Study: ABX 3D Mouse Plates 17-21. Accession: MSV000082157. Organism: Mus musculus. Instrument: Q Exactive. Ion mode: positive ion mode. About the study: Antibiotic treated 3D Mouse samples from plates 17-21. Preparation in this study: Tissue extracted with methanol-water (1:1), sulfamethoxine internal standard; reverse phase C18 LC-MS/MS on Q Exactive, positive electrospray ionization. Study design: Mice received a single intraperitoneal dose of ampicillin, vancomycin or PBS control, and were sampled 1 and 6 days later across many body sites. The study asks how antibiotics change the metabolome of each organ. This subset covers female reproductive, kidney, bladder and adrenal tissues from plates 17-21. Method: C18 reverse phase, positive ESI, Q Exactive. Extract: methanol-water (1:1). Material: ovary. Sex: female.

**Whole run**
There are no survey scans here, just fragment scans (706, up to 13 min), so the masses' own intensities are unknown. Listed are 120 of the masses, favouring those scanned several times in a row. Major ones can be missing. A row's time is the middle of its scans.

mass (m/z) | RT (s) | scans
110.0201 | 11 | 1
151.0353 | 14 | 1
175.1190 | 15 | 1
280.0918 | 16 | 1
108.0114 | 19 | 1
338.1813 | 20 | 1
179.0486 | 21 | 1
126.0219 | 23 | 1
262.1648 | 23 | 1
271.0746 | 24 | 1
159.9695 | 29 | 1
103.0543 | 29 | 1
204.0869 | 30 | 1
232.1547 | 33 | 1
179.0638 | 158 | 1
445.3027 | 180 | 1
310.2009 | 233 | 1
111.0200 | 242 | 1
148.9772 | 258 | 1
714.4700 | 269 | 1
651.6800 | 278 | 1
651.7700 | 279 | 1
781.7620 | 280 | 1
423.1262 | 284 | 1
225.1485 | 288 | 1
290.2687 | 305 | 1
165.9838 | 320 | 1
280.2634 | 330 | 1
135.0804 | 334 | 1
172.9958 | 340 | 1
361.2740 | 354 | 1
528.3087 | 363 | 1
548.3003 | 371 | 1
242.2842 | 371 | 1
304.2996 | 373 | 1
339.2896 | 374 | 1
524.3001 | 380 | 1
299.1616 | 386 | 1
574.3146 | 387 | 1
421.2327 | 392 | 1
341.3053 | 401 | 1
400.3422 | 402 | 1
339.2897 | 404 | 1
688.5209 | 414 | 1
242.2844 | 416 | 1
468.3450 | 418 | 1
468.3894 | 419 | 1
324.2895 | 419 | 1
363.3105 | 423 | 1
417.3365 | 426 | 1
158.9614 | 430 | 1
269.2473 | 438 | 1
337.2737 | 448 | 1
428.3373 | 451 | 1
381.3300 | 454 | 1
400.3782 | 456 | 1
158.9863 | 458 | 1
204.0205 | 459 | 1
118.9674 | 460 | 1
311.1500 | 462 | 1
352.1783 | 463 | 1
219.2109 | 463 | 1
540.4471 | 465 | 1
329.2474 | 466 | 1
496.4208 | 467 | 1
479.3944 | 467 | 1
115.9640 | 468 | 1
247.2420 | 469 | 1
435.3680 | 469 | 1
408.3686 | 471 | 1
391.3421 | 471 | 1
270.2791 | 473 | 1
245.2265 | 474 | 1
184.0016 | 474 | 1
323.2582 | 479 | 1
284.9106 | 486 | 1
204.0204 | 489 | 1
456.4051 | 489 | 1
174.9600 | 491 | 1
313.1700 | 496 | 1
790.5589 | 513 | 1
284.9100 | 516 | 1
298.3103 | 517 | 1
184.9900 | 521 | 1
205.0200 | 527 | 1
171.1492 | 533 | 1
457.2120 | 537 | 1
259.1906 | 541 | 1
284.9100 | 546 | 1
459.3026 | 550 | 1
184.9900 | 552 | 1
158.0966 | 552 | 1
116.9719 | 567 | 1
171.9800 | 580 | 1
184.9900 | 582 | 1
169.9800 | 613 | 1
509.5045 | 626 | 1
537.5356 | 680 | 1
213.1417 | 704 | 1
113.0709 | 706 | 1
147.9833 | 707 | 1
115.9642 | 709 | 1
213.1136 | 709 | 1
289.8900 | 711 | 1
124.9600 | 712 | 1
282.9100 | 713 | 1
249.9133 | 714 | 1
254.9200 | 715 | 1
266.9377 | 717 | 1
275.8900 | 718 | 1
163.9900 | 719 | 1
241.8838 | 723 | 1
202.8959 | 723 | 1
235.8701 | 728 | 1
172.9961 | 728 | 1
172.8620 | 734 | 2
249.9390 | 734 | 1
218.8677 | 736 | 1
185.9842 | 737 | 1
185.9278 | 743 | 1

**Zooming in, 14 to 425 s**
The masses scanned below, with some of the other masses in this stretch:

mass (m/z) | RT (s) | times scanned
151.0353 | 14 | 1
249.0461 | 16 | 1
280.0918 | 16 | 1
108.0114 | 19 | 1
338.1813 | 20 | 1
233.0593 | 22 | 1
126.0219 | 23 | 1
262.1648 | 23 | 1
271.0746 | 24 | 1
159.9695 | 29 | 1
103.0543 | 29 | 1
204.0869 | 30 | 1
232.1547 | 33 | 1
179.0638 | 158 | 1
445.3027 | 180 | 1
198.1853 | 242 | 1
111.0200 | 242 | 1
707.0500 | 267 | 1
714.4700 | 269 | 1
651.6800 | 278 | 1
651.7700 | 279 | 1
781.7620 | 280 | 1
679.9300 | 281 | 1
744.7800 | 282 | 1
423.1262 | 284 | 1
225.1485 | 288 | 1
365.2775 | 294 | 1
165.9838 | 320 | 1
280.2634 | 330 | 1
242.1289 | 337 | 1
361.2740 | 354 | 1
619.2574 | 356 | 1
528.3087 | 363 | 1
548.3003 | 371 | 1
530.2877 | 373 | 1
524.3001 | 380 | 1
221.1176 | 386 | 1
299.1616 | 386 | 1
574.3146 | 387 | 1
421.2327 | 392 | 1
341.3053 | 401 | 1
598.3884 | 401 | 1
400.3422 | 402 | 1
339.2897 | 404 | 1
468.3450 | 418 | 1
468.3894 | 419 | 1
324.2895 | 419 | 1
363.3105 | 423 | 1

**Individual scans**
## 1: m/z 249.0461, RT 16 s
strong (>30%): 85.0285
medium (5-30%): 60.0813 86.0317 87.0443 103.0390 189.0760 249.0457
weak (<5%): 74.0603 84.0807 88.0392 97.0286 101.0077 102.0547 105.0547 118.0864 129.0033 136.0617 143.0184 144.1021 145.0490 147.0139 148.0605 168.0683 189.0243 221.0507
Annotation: Not annotated.

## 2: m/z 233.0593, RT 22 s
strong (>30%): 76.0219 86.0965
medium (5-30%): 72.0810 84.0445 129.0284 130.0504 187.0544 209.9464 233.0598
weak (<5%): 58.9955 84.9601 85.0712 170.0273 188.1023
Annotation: Ion formula C8H13N2O4S+; adduct and structure open. Class: Carboxylic acids and derivatives.
Peak assignments:
58.9955: C2H3S+
72.0810: C4H10N+
76.0219: C2H6NS+
84.0445: C4H6NO+
86.0965: C5H12N+
130.0504: C5H8NO3+
187.0544: C7H11N2O2S+ (CH2O2 lost)
233.0598: C8H13N2O4S+ precursor

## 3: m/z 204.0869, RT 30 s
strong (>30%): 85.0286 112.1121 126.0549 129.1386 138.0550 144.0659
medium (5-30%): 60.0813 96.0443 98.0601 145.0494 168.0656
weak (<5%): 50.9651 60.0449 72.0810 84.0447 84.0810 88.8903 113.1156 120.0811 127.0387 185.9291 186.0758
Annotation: Ion formula C8H14NO5+; adduct and structure open. Class: Organooxygen compounds.
Peak assignments:
60.0813: C3H10N+
72.0810: C4H10N+
85.0286: C4H5O2+
96.0443: C5H6NO+
98.0601: C5H8NO+
126.0549: C6H8NO2+ (C2H6O3 lost)
127.0387: C6H7O3+ (C2H7NO2 lost)
138.0550: C7H8NO2+
144.0659: C6H10NO3+ (C2H4O2 lost)
145.0494: C6H9O4+ (C2H5NO lost)
168.0656: C8H10NO3+ (2 H2O lost)
186.0758: C8H12NO4+ (H2O lost)

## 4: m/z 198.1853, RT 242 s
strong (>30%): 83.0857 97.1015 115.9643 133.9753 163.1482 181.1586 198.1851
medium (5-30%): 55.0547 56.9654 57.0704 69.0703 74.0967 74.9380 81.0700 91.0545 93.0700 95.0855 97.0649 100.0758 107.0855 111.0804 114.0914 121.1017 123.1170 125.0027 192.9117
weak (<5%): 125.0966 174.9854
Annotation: Ion formula C12H24NO+; adduct and structure open.
Peak assignments:
55.0547: C4H7+
57.0704: C4H9+
69.0703: C5H9+
74.0967: C4H12N+
81.0700: C6H9+
83.0857: C6H11+
91.0545: C7H7+
93.0700: C7H9+
95.0855: C7H11+
97.0649: C6H9O+
97.1015: C7H13+
100.0758: C5H10NO+ (C7H14 lost)
107.0855: C8H11+
111.0804: C7H11O+ (C5H13N lost)
114.0914: C6H12NO+ (C6H12 lost)
121.1017: C9H13+
123.1170: C9H15+ (C3H9NO lost)
125.0966: C8H13O+ (C4H11N lost)
163.1482: C12H19+ (H2O + NH3 lost)
181.1586: C12H21O+ (NH3 lost)
198.1851: C12H24NO+ precursor

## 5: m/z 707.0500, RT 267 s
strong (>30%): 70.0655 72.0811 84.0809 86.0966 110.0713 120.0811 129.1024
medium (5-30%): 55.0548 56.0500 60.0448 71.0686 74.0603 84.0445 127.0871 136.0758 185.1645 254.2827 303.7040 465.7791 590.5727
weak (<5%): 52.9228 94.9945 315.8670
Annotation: Fragments with one fitting formula: 136.0758 C8H10NO+, 129.1024 C6H13N2O+, 127.0871 C6H11N2O+, 120.0811 C8H10N+, 110.0713 C5H8N3+, 86.0966 C5H12N+, 84.0809 C5H10N+, 84.0445 C4H6NO+, 74.0603 C3H8NO+, 72.0811 C4H10N+, 70.0655 C4H8N+, 60.0448 C2H6NO+, 56.0500 C3H6N+, 55.0548 C4H7+.

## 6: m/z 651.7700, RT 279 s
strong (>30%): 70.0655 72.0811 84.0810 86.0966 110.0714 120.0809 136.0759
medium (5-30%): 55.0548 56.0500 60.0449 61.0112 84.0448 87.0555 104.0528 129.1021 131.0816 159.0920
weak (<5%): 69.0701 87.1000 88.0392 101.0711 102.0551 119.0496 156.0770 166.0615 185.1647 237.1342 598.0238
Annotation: Fragments with one fitting formula: 159.0920 C10H11N2+, 136.0759 C8H10NO+, 131.0816 C5H11N2O2+, 129.1021 C6H13N2O+, 120.0809 C8H10N+, 110.0714 C5H8N3+, 87.0555 C3H7N2O+, 86.0966 C5H12N+, 84.0810 C5H10N+, 84.0448 C4H6NO+, 72.0811 C4H10N+, 70.0655 C4H8N+, 60.0449 C2H6NO+, 56.0500 C3H6N+, 55.0548 C4H7+.

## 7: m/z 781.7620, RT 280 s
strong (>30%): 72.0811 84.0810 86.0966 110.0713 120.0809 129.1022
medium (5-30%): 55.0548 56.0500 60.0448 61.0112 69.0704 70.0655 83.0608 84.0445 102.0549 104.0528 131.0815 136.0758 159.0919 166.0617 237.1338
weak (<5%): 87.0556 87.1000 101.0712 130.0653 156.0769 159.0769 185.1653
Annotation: Fragments with one fitting formula: 159.0919 C10H11N2+, 136.0758 C8H10NO+, 131.0815 C5H11N2O2+, 129.1022 C6H13N2O+, 120.0809 C8H10N+, 110.0713 C5H8N3+, 102.0549 C4H8NO2+, 86.0966 C5H12N+, 84.0810 C5H10N+, 84.0445 C4H6NO+, 83.0608 C4H7N2+, 72.0811 C4H10N+, 70.0655 C4H8N+, 69.0704 C5H9+, 60.0448 C2H6NO+, 56.0500 C3H6N+, 55.0548 C4H7+.

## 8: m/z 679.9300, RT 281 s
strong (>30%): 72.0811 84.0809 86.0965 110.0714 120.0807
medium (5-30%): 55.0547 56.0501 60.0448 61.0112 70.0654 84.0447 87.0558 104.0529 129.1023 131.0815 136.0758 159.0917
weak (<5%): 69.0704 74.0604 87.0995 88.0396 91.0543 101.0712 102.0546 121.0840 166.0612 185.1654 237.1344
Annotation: Fragments with one fitting formula: 159.0917 C10H11N2+, 136.0758 C8H10NO+, 131.0815 C5H11N2O2+, 129.1023 C6H13N2O+, 120.0807 C8H10N+, 110.0714 C5H8N3+, 87.0558 C3H7N2O+, 86.0965 C5H12N+, 84.0809 C5H10N+, 84.0447 C4H6NO+, 72.0811 C4H10N+, 70.0654 C4H8N+, 60.0448 C2H6NO+, 56.0501 C3H6N+, 55.0547 C4H7+.

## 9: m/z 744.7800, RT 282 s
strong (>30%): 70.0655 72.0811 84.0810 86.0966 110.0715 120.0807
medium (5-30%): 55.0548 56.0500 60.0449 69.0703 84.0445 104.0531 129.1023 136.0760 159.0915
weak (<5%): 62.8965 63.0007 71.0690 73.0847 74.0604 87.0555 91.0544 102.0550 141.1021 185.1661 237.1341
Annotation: Fragments with one fitting formula: 159.0915 C10H11N2+, 136.0760 C8H10NO+, 129.1023 C6H13N2O+, 120.0807 C8H10N+, 110.0715 C5H8N3+, 86.0966 C5H12N+, 84.0810 C5H10N+, 84.0445 C4H6NO+, 72.0811 C4H10N+, 70.0655 C4H8N+, 69.0703 C5H9+, 60.0449 C2H6NO+, 56.0500 C3H6N+, 55.0548 C4H7+.

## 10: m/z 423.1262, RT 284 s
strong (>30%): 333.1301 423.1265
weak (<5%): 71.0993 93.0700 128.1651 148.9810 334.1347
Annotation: Likely formula C18H24O10 ([M+Na]+, ion C18H24NaO10+). Class: Carboxylic acids and derivatives.
Peak assignments:
93.0700: C7H9+
333.1301: C16H22NaO6+ (C2H2O4 lost)
423.1265: C18H24NaO10+ precursor

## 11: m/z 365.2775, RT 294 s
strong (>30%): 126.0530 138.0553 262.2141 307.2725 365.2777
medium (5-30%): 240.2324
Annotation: Lauramidopropyl betaine, CCCCCCCCCCCC(=O)NCCC[N+](C)(C)CC(=O)[O-] or a close isomer (C19H38N2O3, [M+Na]+). Class: Carboxylic acids and derivatives.
Peak assignments:
126.0530: C4H9NNaO2+
138.0553: C7H8NO2+
240.2324: C15H30NO+
262.2141: C15H29NNaO+
307.2725: C17H36N2NaO+ (C2H2O2 lost)
365.2777: C19H38N2NaO3+ precursor

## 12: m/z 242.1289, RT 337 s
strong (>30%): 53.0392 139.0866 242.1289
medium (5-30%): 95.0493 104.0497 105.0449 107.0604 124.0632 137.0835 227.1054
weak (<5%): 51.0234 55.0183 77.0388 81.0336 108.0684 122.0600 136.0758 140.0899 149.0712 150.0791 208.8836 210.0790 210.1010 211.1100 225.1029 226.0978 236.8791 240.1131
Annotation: Likely formula C14H15N3O ([M+H]+, ion C14H16N3O+). Class: Benzene and substituted derivatives.
Peak assignments:
51.0234: C4H3+
53.0392: C4H5+
55.0183: C3H3O+
81.0336: C5H5O+
95.0493: C6H7O+
104.0497: C7H6N+
105.0449: C6H5N2+
107.0604: C6H7N2+
122.0600: C7H8NO+
124.0632: C6H8N2O+•
137.0835: C8H11NO+•
139.0866: C7H11N2O+
225.1029: C14H13N2O+ (NH3 lost)
227.1054: C13H13N3O+•
242.1289: C14H16N3O+ precursor
Possible structures for C14H15N3O [M+H]+ (probability):
2-methoxy-5-methyl-4-phenyldiazenylaniline, COc1cc(N=Nc2ccccc2)c(C)cc1N (0.46)
5-methoxy-2-methyl-4-phenyldiazenylaniline, COc1cc(N)c(C)cc1N=Nc1ccccc1 (0.09)
5-methoxy-2-methyl-3-phenyldiazenylaniline, COc1cc(N)c(C)c(N=Nc2ccccc2)c1 (0.04)
other (0.41)

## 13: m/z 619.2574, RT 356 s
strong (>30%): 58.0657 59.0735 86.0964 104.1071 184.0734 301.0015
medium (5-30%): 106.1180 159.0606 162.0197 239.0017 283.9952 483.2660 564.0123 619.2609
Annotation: Fragments with one fitting formula: 104.1071 C5H14NO+, 86.0964 C5H12N+, 58.0657 C3H8N+.

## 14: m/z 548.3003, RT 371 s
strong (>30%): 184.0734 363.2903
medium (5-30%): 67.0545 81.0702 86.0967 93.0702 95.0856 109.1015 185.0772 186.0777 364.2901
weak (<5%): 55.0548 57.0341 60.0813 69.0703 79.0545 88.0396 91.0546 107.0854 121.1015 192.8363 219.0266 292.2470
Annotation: [M+H]+ of LPS 20:3, C26H46NO9P.
Peak assignments:
67.0545: C5H7+
81.0702: C6H9+
86.0967: C5H12N+
93.0702: C7H9+
95.0856: C7H11+
109.1015: C8H13+
184.0734: C5H15NO4P+
363.2903: C23H39O3+

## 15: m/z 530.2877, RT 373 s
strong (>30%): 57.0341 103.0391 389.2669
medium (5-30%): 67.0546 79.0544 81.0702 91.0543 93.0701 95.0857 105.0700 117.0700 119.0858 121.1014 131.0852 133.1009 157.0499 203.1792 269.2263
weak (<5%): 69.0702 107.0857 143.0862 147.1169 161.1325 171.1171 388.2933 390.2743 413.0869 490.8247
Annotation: Ion formula C26H45NO8P+; adduct and structure open. Class: Glycerophospholipids.
Peak assignments:
57.0341: C3H5O+
67.0546: C5H7+
79.0544: C6H7+
81.0702: C6H9+
91.0543: C7H7+
93.0701: C7H9+
95.0857: C7H11+
103.0391: C4H7O3+
105.0700: C8H9+
117.0700: C9H9+
119.0858: C9H11+
121.1014: C9H13+
131.0852: C10H11+
133.1009: C10H13+
157.0499: C7H9O4+
171.1171: C13H15+
203.1792: C15H23+
269.2263: C20H29+

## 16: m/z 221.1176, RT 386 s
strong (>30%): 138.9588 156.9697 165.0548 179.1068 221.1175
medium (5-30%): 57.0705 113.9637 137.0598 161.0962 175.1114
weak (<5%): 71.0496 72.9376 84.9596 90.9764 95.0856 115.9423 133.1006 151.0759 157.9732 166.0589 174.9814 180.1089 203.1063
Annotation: Ion formula C13H17O3+; adduct and structure open.
Peak assignments:
57.0705: C4H9+
137.0598: C8H9O2+ (C5H8O lost)
161.0962: C11H13O+ (C2H4O2 lost)
165.0548: C9H9O3+ (C4H8 lost)
175.1114: C12H15O+ (CH2O2 lost)
179.1068: C11H15O2+ (C2H2O lost)
203.1063: C13H15O2+ (H2O lost)
221.1175: C13H17O3+ precursor
Possible structures for C13H16O3 [M+H]+ (probability):
1-(5-Acetyl-2-hydroxyphenyl)-3-methylbutan-1-one, CC(=O)c1ccc(O)c(C(=O)CC(C)C)c1 (0.12)
other (0.88)

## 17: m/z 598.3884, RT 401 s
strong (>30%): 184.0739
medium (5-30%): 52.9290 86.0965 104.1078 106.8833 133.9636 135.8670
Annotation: LPC 24:5, C32H56NO7P, [M+H]+; lysophosphatidylcholine by its class-specific fragments.
Peak assignments:
86.0965: C5H12N+
104.1078: C5H14NO+
133.9636: C2HNO4P+
184.0739: C5H15NO4P+

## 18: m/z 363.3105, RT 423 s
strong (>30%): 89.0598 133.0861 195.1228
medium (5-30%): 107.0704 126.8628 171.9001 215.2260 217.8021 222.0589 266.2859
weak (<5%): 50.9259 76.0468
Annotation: Likely formula C20H42O5 ([M+H]+, ion C20H43O5+). Class: Organooxygen compounds.
Peak assignments:
107.0704: C4H11O3+
195.1228: C8H19O5+

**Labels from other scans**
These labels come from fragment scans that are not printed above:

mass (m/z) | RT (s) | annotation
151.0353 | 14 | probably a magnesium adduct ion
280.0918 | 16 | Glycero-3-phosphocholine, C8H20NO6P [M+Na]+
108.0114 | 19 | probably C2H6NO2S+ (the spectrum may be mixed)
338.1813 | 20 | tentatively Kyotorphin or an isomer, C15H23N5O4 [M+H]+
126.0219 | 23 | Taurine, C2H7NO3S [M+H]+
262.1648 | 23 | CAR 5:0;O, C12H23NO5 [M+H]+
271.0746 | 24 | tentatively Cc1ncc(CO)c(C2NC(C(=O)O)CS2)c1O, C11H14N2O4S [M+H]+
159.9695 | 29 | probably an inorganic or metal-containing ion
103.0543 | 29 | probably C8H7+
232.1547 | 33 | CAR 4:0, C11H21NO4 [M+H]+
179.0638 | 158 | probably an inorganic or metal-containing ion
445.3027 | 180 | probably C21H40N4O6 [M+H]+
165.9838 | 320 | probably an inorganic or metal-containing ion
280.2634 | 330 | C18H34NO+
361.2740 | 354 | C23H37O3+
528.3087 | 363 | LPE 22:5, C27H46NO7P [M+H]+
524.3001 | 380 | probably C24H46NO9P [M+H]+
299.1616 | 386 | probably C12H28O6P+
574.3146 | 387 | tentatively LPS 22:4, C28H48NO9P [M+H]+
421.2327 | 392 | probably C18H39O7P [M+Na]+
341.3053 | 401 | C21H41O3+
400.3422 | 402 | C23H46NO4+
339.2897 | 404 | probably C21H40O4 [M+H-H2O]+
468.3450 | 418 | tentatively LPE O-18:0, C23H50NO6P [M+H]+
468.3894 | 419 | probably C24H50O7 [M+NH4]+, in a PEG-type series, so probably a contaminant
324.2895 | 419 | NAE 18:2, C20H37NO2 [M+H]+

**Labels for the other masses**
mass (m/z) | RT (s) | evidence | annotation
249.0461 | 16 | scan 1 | unlabelled
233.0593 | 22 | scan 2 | C8H13N2O4S+
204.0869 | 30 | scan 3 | C8H14NO5+
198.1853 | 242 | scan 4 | C12H24NO+
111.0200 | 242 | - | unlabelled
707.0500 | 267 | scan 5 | unlabelled
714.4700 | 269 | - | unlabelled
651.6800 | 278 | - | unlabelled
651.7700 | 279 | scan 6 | unlabelled
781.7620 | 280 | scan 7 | unlabelled
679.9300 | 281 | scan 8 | unlabelled
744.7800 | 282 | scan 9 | unlabelled
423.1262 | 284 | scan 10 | probably C18H24O10 [M+Na]+
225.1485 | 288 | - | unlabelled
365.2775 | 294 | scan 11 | Lauramidopropyl betaine or an isomer, C19H38N2O3 [M+Na]+, usually a lab contaminant
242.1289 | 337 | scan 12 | probably C14H15N3O [M+H]+
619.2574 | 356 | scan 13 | unlabelled
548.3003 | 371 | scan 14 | LPS 20:3, C26H46NO9P [M+H]+
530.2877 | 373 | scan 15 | C26H45NO8P+
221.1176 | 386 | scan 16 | C13H17O3+
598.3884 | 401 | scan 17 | LPC 24:5, C32H56NO7P [M+H]+
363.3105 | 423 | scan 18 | probably C20H42O5 [M+H]+